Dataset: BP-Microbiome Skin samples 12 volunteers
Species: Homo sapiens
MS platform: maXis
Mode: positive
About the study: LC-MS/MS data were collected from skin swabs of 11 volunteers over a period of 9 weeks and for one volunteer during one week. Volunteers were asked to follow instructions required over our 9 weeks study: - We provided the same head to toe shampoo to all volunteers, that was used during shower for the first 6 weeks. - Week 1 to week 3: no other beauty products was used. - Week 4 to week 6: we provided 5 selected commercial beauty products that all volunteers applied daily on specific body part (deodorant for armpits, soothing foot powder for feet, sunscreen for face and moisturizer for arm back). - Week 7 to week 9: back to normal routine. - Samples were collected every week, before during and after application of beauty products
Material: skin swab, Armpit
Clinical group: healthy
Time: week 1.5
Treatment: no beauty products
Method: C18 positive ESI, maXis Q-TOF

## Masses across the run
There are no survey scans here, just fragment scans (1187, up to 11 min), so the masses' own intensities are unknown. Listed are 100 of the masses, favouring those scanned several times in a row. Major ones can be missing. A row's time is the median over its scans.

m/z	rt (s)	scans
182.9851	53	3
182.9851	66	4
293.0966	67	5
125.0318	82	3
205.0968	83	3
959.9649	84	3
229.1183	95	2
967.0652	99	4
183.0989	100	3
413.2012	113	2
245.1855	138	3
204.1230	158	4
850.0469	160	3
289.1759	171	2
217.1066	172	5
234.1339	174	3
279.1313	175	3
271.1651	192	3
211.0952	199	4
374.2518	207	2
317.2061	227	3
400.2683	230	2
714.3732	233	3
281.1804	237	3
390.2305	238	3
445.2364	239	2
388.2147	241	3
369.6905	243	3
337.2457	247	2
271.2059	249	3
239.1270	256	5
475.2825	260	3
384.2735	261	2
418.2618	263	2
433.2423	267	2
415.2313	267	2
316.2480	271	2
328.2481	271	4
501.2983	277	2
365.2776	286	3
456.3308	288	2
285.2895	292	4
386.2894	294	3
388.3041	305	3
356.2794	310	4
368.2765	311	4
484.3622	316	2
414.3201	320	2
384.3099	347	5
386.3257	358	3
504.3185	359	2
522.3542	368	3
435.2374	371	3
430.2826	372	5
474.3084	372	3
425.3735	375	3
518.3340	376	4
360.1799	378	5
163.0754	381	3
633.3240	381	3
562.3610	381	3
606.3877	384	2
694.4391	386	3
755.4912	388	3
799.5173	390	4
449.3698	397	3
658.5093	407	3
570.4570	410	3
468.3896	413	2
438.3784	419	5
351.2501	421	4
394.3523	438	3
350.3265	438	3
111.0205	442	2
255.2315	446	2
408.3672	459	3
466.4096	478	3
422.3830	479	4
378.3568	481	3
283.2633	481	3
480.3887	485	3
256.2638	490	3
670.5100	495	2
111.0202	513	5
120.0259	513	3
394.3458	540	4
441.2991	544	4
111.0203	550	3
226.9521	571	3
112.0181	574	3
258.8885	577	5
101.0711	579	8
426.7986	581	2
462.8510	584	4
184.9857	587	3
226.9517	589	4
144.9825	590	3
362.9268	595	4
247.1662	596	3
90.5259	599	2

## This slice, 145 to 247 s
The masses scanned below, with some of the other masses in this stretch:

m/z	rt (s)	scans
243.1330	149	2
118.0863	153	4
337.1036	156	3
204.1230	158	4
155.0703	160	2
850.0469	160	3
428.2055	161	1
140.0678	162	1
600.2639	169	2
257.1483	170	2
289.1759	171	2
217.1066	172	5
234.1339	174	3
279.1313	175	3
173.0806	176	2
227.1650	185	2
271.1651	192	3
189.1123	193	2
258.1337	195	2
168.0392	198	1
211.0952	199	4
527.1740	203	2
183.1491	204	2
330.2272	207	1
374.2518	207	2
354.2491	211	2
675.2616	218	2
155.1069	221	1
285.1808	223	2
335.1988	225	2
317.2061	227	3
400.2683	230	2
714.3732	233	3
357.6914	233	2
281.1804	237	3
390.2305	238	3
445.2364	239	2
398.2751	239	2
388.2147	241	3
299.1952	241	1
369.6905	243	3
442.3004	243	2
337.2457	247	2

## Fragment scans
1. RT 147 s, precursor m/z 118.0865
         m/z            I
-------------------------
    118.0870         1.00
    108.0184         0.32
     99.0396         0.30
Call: Tentative composition C5H12NO2+. A better scan would help confirm this.

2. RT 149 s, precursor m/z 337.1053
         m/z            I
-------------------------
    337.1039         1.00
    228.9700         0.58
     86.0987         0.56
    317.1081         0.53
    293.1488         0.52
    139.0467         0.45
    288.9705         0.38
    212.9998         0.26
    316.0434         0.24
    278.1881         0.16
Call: Tentative composition C18H18NaO5+. This ion alone may not settle the call. Some main peaks are unassigned, so the spectrum may be mixed.

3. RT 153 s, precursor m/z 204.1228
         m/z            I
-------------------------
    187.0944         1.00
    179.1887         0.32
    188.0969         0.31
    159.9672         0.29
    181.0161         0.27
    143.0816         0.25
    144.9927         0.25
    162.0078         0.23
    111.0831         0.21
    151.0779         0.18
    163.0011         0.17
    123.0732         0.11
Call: Tentative composition C9H18NO4+. Some main peaks are unassigned, so the spectrum may be mixed.

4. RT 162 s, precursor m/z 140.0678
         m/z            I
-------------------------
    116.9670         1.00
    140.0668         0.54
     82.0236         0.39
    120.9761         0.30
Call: Tentative composition C5H11NNaO2+. This ion alone may not settle the call.

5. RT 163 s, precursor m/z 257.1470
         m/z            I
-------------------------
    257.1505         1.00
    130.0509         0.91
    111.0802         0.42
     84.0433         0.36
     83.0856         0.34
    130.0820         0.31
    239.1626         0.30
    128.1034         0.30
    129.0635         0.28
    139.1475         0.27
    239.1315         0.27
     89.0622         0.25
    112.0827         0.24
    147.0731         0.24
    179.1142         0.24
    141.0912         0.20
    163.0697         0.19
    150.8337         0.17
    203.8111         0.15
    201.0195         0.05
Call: C12H21N2O4+; most likely C12H20N2O4 as [M+H]+. No structure assigned. Likely class: Carboxylic acids and derivatives. A better scan would help confirm this.
Assigned peaks: 83.0856 = C6H11+; 84.0433 = C4H6NO+; 111.0802 = C7H11O+; 130.0509 = C5H8NO3+; 139.1475 = C10H19+; 141.0912 = C8H13O2+; 163.0697 = C5H11N2O4+ (loss of C7H10); 257.1505 = C12H21N2O4+ (precursor)

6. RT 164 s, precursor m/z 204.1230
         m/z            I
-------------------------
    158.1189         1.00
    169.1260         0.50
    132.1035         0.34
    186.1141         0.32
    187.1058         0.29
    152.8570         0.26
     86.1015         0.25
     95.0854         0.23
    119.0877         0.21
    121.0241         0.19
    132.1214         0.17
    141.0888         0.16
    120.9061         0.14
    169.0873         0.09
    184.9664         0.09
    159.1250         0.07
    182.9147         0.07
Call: Composition C9H18NO4+; not identified further. Some main peaks are unassigned, so the spectrum may be mixed.

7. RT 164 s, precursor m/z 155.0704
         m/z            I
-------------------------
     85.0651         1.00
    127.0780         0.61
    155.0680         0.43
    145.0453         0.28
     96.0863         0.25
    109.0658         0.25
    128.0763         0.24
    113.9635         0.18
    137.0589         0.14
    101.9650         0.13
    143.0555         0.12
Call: Composition C8H11O3+; not identified further. A better scan would help confirm this.

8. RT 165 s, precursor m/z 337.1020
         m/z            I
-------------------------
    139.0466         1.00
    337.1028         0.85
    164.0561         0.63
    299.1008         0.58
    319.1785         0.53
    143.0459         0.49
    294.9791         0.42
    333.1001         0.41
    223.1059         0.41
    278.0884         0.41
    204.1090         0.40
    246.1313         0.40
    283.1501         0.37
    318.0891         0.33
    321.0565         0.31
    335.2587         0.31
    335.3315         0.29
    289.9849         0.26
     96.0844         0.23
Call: Tentative composition C18H18NaO5+. This ion alone may not settle the call. Some main peaks are unassigned, so the spectrum may be mixed.

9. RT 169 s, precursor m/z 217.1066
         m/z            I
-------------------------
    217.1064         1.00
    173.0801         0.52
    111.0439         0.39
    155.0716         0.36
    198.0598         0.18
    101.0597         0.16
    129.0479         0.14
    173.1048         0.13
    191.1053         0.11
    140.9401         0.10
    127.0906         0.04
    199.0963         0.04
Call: [M+H]+ of C10H16O5; best candidate, uncertain: Lactone G (AA-DEG), O=C1CCCCC(=O)OCCOCCO1. A better scan would help confirm this.
Structure candidates for C10H16O5 [M+H]+, most likely first: Lactone G (AA-DEG), O=C1CCCCC(=O)OCCOCCO1 0.58; something else 0.42
Assigned peaks: 101.0597 = C5H9O2+; 111.0439 = C6H7O2+; 155.0716 = C8H11O3+ (loss of C2H6O2); 173.0801 = C8H13O4+ (loss of C2H4O); 199.0963 = C10H15O4+ (loss of H2O); 217.1064 = C10H17O5+ (precursor)

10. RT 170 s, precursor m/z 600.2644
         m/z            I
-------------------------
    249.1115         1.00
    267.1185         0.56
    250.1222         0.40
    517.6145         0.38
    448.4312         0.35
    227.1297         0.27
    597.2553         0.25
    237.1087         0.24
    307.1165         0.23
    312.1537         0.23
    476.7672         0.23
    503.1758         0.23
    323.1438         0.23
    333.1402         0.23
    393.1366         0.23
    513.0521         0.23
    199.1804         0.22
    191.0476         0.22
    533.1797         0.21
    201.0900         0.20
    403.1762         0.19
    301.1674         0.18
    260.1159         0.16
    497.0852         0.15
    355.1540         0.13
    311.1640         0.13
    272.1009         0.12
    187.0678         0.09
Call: Tentative composition C28H42NO13+. Likely class: Lignan glycosides.
Assigned peaks: 201.0900 = C13H13O2+; 249.1115 = C14H17O4+; 250.1222 = C17H16NO+; 267.1185 = C21H15+; 307.1165 = C16H19O6+; 311.1640 = C20H23O3+; 323.1438 = C24H19O+; 333.1402 = C11H25O11+; 393.1366 = C16H25O11+; 403.1762 = C22H27O7+; 503.1758 = C22H31O13+ (loss of C6H11N)

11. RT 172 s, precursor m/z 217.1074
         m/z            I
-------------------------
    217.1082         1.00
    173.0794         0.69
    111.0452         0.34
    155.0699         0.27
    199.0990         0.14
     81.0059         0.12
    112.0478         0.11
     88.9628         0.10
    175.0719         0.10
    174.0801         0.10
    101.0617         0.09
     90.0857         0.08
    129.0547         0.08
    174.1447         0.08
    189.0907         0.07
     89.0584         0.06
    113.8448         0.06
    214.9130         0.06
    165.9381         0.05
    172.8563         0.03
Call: Composition C10H17O5+; not identified further. A better scan would help confirm this.
Assigned peaks: 89.0584 = C4H9O2+; 111.0452 = C6H7O2+; 129.0547 = C6H9O3+ (loss of C4H8O2); 155.0699 = C8H11O3+ (loss of C2H6O2); 173.0794 = C8H13O4+ (loss of C2H4O); 217.1082 = C10H17O5+ (precursor)

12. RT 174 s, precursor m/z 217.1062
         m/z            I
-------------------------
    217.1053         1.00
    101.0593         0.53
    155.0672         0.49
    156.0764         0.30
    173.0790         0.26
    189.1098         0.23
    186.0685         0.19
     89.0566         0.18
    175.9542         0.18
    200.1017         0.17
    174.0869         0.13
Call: Composition C10H17O5+; not identified further. A better scan would help confirm this.

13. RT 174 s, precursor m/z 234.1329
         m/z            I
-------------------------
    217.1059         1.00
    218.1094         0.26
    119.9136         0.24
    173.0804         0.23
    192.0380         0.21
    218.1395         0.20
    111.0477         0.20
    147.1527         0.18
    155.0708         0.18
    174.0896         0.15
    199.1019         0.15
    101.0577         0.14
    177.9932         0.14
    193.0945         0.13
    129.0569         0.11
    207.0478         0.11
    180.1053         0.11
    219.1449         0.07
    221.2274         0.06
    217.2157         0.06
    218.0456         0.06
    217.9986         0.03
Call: Comes out with scan 9, and the two masses fit one molecule, C10H16O5, as [M+H]+ there and [M+NH4]+ here. So this ion is probably C10H20NO5+.

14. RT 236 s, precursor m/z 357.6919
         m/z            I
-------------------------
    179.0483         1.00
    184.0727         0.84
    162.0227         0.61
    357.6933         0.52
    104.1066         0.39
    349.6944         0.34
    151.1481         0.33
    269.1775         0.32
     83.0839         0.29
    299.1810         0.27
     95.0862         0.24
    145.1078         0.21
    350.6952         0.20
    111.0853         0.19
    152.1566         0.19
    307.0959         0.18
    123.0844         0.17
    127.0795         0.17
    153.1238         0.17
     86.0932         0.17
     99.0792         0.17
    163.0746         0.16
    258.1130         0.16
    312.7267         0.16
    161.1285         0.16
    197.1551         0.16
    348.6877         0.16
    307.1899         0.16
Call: Small ions: 151.1481 C11H19+, 104.1066 C5H14NO+, 95.0862 C7H11+.

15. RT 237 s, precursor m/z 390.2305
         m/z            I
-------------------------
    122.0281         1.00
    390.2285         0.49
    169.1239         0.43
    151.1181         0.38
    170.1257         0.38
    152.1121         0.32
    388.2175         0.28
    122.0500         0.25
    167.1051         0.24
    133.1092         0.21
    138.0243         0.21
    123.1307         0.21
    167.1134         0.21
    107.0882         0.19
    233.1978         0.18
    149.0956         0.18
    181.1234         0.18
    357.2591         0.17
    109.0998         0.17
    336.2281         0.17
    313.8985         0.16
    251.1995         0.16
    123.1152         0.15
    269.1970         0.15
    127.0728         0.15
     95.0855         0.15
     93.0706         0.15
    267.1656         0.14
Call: Tentative composition C19H36NO5S+. A better scan would help confirm this.
Assigned peaks: 93.0706 = C7H9+; 95.0855 = C7H11+; 109.0998 = C8H13+; 122.0281 = C3H8NO2S+; 123.1152 = C9H15+; 149.0956 = C10H13O+; 167.1051 = C10H15O2+; 181.1234 = C11H17O2+; 251.1995 = C16H27O2+; 390.2285 = C19H36NO5S+ (precursor)

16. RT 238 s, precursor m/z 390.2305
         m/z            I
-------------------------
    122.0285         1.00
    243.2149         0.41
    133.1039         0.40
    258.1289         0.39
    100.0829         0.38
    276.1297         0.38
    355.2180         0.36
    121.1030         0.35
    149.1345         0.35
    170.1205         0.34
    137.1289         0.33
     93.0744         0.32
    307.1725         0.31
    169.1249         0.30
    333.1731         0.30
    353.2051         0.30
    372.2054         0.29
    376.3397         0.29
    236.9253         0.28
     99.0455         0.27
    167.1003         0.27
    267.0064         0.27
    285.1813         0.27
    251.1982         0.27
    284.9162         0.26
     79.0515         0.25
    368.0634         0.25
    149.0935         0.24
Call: Tentative composition C19H36NO5S+. A better scan would help confirm this. Some main peaks are unassigned, so the spectrum may be mixed.

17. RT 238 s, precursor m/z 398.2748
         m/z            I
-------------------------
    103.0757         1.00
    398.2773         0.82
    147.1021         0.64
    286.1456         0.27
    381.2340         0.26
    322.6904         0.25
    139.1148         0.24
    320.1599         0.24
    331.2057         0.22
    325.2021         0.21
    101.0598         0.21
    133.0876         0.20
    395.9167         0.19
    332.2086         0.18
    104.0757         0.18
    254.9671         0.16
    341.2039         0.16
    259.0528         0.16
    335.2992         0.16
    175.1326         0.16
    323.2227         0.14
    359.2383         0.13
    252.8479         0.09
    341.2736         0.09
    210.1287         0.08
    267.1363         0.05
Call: Formula candidates: C18H40NO8+, score 0.10.

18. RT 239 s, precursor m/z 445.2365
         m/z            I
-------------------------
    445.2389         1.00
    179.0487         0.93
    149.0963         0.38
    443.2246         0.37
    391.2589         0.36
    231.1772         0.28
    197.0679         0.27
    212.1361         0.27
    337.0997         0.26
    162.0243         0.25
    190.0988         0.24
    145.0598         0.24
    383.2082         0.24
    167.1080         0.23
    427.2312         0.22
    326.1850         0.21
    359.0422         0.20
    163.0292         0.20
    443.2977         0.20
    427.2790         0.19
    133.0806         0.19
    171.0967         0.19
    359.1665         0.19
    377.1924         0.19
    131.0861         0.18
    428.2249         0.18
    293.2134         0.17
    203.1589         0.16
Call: C21H37N2O6S+; most likely C21H36N2O6S as [M+H]+. No structure assigned. A better scan would help confirm this.
Assigned peaks: 131.0861 = C10H11+; 133.0806 = C5H13N2S+; 145.0598 = C5H9N2O3+; 149.0963 = C10H13O+; 167.1080 = C10H15O2+; 203.1589 = C10H23N2S+; 231.1772 = C13H27OS+; 377.1924 = C20H29N2O3S+; 445.2389 = C21H37N2O6S+ (precursor)

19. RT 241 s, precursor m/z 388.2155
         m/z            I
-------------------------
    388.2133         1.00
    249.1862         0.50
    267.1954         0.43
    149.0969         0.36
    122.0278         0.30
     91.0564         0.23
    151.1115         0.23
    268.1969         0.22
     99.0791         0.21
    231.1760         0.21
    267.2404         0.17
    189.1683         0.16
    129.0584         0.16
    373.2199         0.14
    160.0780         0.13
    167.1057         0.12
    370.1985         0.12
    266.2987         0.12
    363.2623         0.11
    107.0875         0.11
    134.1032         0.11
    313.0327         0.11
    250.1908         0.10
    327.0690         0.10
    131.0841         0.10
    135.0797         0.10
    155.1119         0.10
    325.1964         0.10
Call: Tentative composition C19H34NO5S+.
Assigned peaks: 91.0564 = C4H11S+; 99.0791 = C6H11O+; 122.0278 = C3H8NO2S+; 131.0841 = C10H11+; 135.0797 = C9H11O+; 149.0969 = C10H13O+; 151.1115 = C10H15O+; 160.0780 = C7H14NOS+; 167.1057 = C10H15O2+; 189.1683 = C11H25S+; 267.1954 = C16H27O3+; 388.2133 = C19H34NO5S+ (precursor)

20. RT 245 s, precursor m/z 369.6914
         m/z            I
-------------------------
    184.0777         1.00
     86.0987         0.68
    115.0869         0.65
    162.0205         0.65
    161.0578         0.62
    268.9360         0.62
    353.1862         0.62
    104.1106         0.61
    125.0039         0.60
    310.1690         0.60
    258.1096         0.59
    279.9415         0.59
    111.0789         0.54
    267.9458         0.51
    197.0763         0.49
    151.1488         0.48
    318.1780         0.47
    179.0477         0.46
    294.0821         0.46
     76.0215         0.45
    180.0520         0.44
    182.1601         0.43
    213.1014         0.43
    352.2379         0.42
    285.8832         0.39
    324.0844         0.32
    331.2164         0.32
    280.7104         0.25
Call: Small ions: 151.1488 C11H19+, 115.0869 C5H11N2O+.

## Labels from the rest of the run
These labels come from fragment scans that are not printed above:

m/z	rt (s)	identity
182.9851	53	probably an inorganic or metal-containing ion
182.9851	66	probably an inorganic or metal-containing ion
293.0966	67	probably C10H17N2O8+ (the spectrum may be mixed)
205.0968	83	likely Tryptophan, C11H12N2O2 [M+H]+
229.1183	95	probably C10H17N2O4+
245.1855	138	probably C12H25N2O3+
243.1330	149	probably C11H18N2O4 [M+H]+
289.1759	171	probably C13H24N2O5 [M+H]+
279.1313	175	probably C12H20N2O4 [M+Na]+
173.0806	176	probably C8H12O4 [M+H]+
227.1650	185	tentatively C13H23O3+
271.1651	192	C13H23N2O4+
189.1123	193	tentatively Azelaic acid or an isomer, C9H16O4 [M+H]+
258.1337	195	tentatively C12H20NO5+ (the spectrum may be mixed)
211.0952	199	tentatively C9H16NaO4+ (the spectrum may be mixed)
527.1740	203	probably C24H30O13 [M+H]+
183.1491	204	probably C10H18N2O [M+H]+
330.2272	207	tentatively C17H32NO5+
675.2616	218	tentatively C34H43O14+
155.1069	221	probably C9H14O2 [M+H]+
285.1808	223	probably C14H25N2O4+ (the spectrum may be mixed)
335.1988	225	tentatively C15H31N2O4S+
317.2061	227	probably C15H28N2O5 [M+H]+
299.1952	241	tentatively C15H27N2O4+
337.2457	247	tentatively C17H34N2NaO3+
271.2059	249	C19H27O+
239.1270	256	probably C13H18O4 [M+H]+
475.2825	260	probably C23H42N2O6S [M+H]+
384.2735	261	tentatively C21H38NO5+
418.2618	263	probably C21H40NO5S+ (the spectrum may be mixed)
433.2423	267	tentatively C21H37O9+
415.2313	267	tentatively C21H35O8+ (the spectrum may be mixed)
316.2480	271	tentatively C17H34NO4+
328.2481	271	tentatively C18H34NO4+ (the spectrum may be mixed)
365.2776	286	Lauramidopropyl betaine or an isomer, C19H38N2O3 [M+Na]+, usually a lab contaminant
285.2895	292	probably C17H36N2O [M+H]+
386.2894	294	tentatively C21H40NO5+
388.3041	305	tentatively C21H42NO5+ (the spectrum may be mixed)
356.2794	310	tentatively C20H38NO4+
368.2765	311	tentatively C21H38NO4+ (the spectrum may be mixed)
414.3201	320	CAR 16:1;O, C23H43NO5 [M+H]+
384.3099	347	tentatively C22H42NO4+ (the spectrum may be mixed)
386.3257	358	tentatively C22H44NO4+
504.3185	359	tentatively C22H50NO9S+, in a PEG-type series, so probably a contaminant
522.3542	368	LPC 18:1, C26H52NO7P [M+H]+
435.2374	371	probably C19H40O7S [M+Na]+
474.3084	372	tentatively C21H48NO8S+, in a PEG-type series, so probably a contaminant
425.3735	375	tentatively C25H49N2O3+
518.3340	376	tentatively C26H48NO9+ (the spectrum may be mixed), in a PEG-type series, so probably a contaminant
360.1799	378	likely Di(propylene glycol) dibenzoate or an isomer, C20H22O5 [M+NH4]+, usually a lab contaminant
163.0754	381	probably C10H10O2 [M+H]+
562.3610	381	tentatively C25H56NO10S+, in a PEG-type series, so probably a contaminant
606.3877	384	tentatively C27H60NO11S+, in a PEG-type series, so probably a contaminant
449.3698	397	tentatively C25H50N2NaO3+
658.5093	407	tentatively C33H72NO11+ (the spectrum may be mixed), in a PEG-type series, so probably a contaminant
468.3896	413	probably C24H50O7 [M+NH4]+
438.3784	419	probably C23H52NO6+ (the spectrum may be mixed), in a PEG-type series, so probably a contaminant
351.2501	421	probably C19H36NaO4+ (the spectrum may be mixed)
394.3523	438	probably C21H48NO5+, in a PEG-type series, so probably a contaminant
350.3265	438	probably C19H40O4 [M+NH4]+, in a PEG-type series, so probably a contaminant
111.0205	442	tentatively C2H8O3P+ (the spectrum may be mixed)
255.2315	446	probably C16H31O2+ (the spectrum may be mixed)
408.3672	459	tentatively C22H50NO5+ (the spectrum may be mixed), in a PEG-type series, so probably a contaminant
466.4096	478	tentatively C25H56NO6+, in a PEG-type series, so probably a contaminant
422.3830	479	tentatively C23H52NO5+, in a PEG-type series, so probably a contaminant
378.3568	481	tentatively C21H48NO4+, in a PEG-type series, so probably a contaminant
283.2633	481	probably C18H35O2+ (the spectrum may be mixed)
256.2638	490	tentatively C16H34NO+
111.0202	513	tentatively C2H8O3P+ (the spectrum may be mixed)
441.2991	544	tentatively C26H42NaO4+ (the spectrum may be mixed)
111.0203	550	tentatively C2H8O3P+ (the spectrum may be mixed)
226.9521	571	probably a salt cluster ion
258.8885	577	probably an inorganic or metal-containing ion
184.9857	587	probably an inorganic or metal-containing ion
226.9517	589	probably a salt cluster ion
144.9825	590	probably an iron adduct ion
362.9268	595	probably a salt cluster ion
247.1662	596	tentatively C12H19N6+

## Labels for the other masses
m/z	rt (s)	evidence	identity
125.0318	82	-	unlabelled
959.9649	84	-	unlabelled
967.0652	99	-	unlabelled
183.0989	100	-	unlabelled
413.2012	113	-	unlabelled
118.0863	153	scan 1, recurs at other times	tentatively C5H12NO2+ (perhaps background, or a peak's tail)
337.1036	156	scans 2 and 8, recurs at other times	tentatively C18H18NaO5+ (the spectrum may be mixed) (perhaps background, or a peak's tail)
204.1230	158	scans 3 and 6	tentatively C9H18NO4+ (the spectrum may be mixed)
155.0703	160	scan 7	probably C8H11O3+
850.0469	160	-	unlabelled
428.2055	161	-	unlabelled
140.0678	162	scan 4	tentatively C5H11NNaO2+
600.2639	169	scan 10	tentatively C28H42NO13+
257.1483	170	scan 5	probably C12H20N2O4 [M+H]+
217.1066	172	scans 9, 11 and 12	tentatively Lactone G (AA-DEG), C10H16O5 [M+H]+, usually a lab contaminant
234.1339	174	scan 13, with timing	probably [M+NH4]+ of the molecule that gives 217.1066 (tentatively Lactone G (AA-DEG)), usually a lab contaminant
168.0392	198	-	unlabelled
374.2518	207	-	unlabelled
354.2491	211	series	likely a PEG-type polymer or detergent, one of a series 44.026 Da apart in neutral mass
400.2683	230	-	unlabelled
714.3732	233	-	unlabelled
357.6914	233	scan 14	unlabelled
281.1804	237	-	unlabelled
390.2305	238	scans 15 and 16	tentatively C19H36NO5S+
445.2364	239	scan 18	probably C21H36N2O6S [M+H]+
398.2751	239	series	likely a PEG-type polymer or detergent, one of a series 44.026 Da apart in neutral mass
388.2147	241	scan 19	tentatively C19H34NO5S+
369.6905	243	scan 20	unlabelled
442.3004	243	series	likely a PEG-type polymer or detergent, one of a series 44.026 Da apart in neutral mass
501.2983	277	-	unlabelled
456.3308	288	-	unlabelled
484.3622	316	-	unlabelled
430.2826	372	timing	probably [M+NH4]+ of the molecule that gives 435.2374 (C19H40O7S)
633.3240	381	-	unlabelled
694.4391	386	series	likely a PEG-type polymer or detergent, one of a series 44.026 Da apart in neutral mass
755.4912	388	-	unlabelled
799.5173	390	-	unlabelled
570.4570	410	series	likely a PEG-type polymer or detergent, one of a series 44.026 Da apart in neutral mass
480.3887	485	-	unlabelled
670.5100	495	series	likely a PEG-type polymer or detergent, one of a series 44.026 Da apart in neutral mass
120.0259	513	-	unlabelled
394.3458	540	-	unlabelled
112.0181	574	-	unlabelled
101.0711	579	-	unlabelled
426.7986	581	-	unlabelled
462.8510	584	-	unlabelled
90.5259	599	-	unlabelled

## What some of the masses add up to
- At 172 s, 2 masses probably come from one molecule, tentatively Lactone G (AA-DEG) (C10H16O5), usually a lab contaminant: 217.1066 [M+H]+ and 234.1339 [M+NH4]+.
- At 371 s, 2 masses probably come from one molecule, C19H40O7S: 435.2374 [M+Na]+ and 430.2826 [M+NH4]+.